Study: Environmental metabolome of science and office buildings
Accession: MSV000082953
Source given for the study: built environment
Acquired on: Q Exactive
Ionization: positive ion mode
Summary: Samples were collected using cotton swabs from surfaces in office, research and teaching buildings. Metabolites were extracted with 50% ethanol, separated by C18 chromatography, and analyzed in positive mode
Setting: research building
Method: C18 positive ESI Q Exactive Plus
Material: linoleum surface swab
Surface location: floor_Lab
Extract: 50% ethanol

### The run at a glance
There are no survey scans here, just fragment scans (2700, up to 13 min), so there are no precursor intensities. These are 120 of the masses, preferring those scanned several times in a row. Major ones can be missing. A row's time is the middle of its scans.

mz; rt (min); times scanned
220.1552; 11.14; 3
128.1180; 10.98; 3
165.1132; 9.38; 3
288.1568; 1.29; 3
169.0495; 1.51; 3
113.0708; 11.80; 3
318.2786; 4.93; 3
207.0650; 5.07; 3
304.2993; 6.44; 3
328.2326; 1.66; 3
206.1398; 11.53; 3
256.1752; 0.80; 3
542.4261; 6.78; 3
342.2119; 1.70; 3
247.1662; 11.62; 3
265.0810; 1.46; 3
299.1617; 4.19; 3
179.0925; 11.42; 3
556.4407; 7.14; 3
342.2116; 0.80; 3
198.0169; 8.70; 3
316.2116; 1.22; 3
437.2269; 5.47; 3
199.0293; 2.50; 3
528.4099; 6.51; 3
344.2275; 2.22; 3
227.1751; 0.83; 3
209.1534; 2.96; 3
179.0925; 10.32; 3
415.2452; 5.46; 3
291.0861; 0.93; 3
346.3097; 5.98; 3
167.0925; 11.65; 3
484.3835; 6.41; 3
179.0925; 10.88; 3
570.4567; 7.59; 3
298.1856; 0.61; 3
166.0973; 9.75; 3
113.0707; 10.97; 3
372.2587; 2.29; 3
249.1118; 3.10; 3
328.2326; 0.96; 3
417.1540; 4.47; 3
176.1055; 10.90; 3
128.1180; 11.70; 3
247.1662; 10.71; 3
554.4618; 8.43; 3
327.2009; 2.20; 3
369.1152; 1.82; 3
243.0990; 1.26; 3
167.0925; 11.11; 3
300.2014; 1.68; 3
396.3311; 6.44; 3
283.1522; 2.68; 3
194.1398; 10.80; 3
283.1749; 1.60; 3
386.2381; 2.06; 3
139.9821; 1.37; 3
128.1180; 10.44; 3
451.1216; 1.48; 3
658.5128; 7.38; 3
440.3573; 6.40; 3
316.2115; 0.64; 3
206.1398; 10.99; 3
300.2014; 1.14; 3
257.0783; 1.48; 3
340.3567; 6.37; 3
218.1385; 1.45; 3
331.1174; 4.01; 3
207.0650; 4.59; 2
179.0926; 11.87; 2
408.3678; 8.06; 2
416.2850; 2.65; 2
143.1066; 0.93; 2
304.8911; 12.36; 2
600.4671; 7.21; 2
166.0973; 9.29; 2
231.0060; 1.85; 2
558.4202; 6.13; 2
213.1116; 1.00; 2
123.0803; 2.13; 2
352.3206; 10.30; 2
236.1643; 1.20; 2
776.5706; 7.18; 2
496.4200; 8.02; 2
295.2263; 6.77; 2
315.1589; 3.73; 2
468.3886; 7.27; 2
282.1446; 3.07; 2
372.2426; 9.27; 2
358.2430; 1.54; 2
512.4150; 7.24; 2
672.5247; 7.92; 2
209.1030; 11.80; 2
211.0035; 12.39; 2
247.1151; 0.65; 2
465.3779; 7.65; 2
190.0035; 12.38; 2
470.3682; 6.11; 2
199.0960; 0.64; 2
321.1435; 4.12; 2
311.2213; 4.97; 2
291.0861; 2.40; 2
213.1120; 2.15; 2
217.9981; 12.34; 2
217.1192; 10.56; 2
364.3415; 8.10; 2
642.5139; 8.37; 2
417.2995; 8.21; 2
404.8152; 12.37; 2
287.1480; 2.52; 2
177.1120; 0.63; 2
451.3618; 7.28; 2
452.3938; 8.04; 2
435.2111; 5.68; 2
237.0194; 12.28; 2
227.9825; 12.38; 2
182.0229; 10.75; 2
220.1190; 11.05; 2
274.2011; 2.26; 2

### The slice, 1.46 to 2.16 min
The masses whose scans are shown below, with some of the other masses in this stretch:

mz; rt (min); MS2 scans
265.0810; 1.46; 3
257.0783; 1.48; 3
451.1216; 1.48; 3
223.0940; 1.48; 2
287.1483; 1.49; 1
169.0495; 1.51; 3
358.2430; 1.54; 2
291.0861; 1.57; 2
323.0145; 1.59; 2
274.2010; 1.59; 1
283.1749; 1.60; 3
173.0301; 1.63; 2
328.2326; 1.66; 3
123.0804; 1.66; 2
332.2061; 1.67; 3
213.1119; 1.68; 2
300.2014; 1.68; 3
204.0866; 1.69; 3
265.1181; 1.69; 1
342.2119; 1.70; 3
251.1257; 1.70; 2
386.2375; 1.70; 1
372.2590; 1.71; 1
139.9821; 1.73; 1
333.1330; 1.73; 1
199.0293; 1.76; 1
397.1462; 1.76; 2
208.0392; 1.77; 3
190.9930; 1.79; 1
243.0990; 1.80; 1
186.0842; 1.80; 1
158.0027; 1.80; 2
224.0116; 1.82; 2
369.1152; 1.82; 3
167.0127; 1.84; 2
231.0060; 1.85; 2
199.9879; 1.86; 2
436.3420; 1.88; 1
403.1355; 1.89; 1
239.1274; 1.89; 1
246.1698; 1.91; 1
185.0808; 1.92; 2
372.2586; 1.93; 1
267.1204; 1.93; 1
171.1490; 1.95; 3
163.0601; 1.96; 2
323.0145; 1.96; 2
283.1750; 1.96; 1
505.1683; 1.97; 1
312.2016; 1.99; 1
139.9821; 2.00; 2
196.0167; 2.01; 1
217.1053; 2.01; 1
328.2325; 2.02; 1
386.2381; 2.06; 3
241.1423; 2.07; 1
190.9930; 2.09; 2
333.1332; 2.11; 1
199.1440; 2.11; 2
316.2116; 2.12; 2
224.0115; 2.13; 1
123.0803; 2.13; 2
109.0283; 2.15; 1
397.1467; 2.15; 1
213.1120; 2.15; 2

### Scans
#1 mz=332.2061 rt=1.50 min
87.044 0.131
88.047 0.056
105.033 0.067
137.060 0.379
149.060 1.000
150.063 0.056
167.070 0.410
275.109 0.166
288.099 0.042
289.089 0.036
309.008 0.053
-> C16H30NO6+; most likely C16H26O6 as [M+NH4]+. No structure assigned. This scan alone may not settle the call.

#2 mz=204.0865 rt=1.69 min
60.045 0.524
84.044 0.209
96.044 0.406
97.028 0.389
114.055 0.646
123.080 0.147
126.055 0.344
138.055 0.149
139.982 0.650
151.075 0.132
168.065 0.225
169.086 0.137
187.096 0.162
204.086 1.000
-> Assigned ions: 114.055 C5H8NO2+, 96.044 C5H6NO+, 60.045 C2H6NO+. The ion is C8H14NO5+.

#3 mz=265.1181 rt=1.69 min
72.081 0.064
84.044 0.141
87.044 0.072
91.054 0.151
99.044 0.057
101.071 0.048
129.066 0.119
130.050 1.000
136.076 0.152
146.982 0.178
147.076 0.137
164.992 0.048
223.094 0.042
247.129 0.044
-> The precursor loses C5H7NO3 (pyroglutamic acid) to 136.076. Formula C13H16N2O4, ion [M+H]+. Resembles Phenylacetylglutamine (NC(=O)CCC(NC(=O)Cc1ccccc1)C(=O)O) but not peak for peak; possibly an isomer. (Organic acids and derivatives > Carboxylic acids and derivatives)

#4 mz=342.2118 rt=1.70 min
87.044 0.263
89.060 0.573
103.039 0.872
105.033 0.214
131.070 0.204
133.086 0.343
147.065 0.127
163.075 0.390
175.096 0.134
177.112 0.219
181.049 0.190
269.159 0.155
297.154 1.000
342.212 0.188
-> C14H32NO8+; most likely C14H28O8 as [M+NH4]+. No structure assigned.
Ranked candidates for C14H28O8 [M+NH4]+: CCOC(=O)COCCOCCOCCOCCOCCO, p=12%; something else, p=88%

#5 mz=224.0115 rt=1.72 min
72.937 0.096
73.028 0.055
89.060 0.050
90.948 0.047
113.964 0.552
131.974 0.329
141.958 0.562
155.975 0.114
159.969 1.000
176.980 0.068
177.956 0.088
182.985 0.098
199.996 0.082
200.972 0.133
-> Probably not a sample metabolite as such: iron adduct ion, FeC7H10N3O2+.

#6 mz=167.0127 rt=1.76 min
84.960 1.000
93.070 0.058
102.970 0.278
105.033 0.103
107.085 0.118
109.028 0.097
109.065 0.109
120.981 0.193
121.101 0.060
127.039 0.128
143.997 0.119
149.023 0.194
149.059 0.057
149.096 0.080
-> Reads as inorganic or metal-containing ion. This scan alone may not settle the call.

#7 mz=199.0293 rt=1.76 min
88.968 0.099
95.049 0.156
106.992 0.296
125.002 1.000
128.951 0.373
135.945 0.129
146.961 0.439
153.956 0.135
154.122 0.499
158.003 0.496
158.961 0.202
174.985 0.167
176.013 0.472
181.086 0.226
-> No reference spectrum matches. No confident formula.

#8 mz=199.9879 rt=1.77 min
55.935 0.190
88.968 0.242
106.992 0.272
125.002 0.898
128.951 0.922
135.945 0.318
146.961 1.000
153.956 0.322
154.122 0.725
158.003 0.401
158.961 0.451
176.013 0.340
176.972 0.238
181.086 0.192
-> Probably not a sample metabolite as such: iron adduct ion, FeC5H8N2O3+.

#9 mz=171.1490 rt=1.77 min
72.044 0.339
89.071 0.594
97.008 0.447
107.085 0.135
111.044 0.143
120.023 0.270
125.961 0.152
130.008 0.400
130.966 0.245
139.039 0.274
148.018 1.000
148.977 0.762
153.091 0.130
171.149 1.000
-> Tentative composition C9H19N2O+. This scan alone may not settle the call. Much of the strong signal is not assigned to this ion.

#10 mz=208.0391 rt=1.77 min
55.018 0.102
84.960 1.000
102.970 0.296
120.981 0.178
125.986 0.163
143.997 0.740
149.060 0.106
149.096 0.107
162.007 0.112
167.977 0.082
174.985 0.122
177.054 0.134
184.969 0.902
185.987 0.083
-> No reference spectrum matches. No confident formula. Small ions: 55.018 C3H3O+.

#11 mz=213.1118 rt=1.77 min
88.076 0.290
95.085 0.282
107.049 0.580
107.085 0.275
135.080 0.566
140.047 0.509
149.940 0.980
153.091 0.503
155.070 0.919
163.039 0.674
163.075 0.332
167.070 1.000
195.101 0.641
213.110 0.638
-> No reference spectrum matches. No confident formula. Losses from the precursor: H2O to 195.101, C2H6O to 167.070, C2H4O2 to 153.091. Small ions: 155.070 C8H11O3+, 135.080 C9H11O+, 107.049 C7H7O+, 95.085 C7H11+, 88.076 C4H10NO+.

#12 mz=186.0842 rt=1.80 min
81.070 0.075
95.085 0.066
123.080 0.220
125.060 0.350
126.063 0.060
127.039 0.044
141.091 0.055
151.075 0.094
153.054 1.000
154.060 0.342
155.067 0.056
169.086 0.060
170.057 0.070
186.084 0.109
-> [M+H]+ of C9H12O4; probably 3,4,5-Trimethoxyphenol, COc1cc(O)cc(OC)c1OC or a near isomer. Class: Phenols. The selected precursor is its M+1 isotope peak.

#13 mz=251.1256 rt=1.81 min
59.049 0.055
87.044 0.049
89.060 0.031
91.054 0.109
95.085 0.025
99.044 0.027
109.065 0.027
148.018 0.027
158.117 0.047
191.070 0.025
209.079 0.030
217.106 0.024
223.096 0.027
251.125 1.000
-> Tentative composition C12H20NaO4+. This scan alone may not settle the call.

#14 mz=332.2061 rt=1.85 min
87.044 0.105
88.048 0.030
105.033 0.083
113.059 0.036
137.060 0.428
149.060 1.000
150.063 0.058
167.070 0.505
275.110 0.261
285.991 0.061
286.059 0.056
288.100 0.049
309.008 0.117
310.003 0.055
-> C16H30NO6+; most likely C16H26O6 as [M+NH4]+. No structure assigned. This scan alone may not settle the call.

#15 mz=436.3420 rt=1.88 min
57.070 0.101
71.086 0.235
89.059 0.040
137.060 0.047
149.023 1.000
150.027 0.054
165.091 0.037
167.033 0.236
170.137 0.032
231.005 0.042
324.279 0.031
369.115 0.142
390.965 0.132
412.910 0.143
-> Assigned product ions: 167.033 C8H7O4+, 149.023 C8H5O3+. C26H46NO4+; most likely C26H42O4 as [M+NH4]+. No structure assigned. Class: Benzene and substituted derivatives.
Ranked candidates for C26H42O4 [M+NH4]+: Dinonyl phthalate, CCCCCCCCCOC(=O)c1ccccc1C(=O)OCCCCCCCCC, p=11%; Octyl decyl phthalate, CCCCCCCCCCOC(=O)c1ccccc1C(=O)OCCCCCCCC, p=5%; 1-O-heptyl 2-O-undecyl benzene-1,2-dicarboxylate, CCCCCCCCCCCOC(=O)c1ccccc1C(=O)OCCCCCCC, p=4%; bis(2-ethylheptyl) benzene-1,2-dicarboxylate, CCCCCC(CC)COC(=O)c1ccccc1C(=O)OCC(CC)CCCCC, p=3%; something else, p=77%

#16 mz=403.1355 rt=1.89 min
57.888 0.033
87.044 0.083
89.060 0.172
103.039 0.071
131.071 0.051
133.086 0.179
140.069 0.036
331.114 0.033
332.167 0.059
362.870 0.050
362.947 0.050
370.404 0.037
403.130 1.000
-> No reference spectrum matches. No confident formula. Small ions: 133.086 C6H13O3+, 131.071 C6H11O3+, 103.039 C4H7O3+, 89.060 C4H9O2+, 87.044 C4H7O2+.

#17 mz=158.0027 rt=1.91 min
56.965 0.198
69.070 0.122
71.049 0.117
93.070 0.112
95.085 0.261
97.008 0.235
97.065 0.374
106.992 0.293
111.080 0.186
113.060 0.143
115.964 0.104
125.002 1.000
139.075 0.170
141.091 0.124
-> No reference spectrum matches. No confident formula.

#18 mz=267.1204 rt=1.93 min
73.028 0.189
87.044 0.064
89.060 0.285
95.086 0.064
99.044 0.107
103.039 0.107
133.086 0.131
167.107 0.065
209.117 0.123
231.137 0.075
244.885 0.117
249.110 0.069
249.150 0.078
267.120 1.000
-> C12H20NaO5+; most likely C12H20O5 as [M+Na]+. No structure assigned. This scan alone may not settle the call.

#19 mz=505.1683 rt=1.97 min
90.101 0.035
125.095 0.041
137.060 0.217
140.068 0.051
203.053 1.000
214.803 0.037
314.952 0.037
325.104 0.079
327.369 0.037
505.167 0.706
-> Assigned product ions: 325.104 C17H18NaO5+, 203.053 C6H12NaO6+, 137.060 C8H9O2+. Tentatively Hovetrichoside A, COc1cc(C(CO)C(OC2OC(CO)C(O)C(O)C2O)c2ccc(O)c(OC)c2)ccc1O or a related isomer (C23H30O11, [M+Na]+). Class: Stilbenes.

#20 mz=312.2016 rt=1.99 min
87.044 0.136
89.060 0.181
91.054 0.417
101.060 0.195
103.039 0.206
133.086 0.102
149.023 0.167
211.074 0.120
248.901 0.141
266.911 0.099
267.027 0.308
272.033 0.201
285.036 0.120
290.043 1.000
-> Tentative composition C13H30NO7+. This scan alone may not settle the call. Much of the strong signal is not assigned to this ion.

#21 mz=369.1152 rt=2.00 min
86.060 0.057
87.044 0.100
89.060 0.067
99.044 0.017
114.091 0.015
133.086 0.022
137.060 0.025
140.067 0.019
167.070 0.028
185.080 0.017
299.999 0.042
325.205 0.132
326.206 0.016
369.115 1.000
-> The ion is C15H22NaO9+. This scan alone may not settle the call.

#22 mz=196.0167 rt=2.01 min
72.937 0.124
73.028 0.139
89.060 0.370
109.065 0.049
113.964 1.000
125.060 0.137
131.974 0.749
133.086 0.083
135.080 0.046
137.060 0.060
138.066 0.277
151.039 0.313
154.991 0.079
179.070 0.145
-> Probably not a sample metabolite as such: iron adduct ion, FeC6H10N3O+.

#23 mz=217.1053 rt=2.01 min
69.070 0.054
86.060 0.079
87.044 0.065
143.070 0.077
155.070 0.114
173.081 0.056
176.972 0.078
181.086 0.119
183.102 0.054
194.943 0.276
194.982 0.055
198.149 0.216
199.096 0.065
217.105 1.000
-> Tentative composition C9H14N4NaO+. This scan alone may not settle the call.

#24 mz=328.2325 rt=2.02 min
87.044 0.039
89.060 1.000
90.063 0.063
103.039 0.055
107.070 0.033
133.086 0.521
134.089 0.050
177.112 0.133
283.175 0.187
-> Fragment formulas: 283.175 C12H27O7+, 177.112 C8H17O4+, 133.086 C6H13O3+, 103.039 C4H7O3+, 89.060 C4H9O2+. C14H34NO7+; most likely C14H30O7 as [M+NH4]+. No structure assigned. Class: Organooxygen compounds.
Ranked candidates for C14H30O7 [M+NH4]+: CCOCCOCCOCCOCCOCCOCCO, p=48%; CCC(O)COCCOCCOCCOCCOCCO, p=3%; something else, p=49%

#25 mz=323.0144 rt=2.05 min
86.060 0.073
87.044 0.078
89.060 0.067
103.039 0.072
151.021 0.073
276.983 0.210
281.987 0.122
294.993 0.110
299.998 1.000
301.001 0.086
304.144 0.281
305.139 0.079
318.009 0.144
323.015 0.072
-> Probably not a sample metabolite as such: iron adduct ion, FeC12H15N2O3S+.

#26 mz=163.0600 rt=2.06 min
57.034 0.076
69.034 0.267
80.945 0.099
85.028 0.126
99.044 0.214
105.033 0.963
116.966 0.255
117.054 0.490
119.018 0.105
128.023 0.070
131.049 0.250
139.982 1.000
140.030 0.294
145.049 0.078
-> The ion is C6H11O5+. Much of the strong signal is not assigned to this ion.

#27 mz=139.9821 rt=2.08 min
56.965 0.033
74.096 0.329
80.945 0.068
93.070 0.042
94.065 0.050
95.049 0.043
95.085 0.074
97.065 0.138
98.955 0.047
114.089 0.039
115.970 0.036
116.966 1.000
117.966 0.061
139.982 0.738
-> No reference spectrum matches. No confident formula.

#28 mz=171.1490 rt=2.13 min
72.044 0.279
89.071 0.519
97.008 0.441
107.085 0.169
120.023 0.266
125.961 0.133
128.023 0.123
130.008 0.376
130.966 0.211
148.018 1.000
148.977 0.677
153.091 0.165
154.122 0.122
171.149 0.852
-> Tentative composition C9H19N2O+. This scan alone may not settle the call. Much of the strong signal is not assigned to this ion.

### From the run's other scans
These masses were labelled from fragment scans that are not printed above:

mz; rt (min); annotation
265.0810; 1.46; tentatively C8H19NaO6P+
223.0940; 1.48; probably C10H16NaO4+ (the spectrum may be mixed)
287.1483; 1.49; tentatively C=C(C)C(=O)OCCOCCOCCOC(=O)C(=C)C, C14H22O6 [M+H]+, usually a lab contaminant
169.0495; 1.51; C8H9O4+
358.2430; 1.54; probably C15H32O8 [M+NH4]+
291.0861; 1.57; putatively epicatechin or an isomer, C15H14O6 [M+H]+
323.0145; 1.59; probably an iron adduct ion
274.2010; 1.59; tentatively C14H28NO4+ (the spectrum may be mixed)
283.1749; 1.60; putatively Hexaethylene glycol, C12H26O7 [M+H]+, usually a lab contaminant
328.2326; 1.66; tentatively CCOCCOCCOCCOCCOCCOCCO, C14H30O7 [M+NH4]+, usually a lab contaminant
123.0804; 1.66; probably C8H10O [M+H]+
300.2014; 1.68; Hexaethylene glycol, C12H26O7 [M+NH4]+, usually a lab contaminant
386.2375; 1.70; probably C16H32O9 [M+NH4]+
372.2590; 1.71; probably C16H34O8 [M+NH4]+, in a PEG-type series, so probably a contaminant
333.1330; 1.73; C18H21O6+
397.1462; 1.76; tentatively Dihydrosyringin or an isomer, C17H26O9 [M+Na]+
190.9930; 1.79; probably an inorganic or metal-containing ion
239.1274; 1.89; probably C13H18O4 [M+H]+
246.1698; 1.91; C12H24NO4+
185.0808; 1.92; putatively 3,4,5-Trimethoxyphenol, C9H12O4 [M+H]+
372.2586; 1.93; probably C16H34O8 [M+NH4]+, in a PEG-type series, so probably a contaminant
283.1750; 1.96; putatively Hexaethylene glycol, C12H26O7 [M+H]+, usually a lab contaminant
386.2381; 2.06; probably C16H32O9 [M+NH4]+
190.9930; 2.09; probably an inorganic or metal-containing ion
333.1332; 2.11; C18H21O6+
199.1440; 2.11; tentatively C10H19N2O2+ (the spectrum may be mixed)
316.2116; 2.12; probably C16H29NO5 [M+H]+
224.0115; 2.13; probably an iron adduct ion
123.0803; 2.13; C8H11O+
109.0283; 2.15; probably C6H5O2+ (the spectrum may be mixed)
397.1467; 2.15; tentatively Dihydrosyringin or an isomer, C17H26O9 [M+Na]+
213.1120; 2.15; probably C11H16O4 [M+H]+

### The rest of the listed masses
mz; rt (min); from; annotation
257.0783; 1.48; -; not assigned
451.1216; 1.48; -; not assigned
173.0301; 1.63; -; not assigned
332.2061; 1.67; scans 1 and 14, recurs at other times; probably C16H26O6 [M+NH4]+ (perhaps background, or a peak's tail)
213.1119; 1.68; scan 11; not assigned
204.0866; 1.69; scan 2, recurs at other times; C8H14NO5+ (perhaps background, or a peak's tail)
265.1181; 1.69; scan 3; tentatively Phenylacetylglutamine or an isomer, C13H16N2O4 [M+H]+
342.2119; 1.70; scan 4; probably C14H28O8 [M+NH4]+
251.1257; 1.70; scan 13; tentatively C12H20NaO4+
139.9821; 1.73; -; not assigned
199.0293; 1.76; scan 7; not assigned
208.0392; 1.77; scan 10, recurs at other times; not assigned (perhaps background, or a peak's tail)
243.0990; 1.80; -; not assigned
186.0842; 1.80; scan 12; perhaps an isotope peak of C9H13O4+
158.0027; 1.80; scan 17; not assigned
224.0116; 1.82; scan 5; probably an iron adduct ion
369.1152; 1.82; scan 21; probably C15H22NaO9+
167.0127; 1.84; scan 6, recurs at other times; probably an inorganic or metal-containing ion (perhaps background, or a peak's tail)
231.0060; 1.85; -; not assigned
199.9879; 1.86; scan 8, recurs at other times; probably an iron adduct ion (perhaps background, or a peak's tail)
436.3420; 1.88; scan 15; probably C26H42O4 [M+NH4]+
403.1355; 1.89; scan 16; not assigned
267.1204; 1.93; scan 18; probably C12H20O5 [M+Na]+
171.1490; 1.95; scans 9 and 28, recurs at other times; tentatively C9H19N2O+ (the spectrum may be mixed) (perhaps background, or a peak's tail)
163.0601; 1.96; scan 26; probably C6H11O5+ (the spectrum may be mixed)
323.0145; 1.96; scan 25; probably an iron adduct ion
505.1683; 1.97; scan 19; tentatively Hovetrichoside A or an isomer, C23H30O11 [M+Na]+
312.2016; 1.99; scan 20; tentatively C13H30NO7+ (the spectrum may be mixed)
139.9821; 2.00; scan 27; not assigned
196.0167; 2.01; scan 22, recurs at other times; probably an iron adduct ion (perhaps background, or a peak's tail)
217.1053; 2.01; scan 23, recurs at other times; tentatively C9H14N4NaO+ (perhaps background, or a peak's tail)
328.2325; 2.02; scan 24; probably C14H30O7 [M+NH4]+, in a PEG-type series, so probably a contaminant
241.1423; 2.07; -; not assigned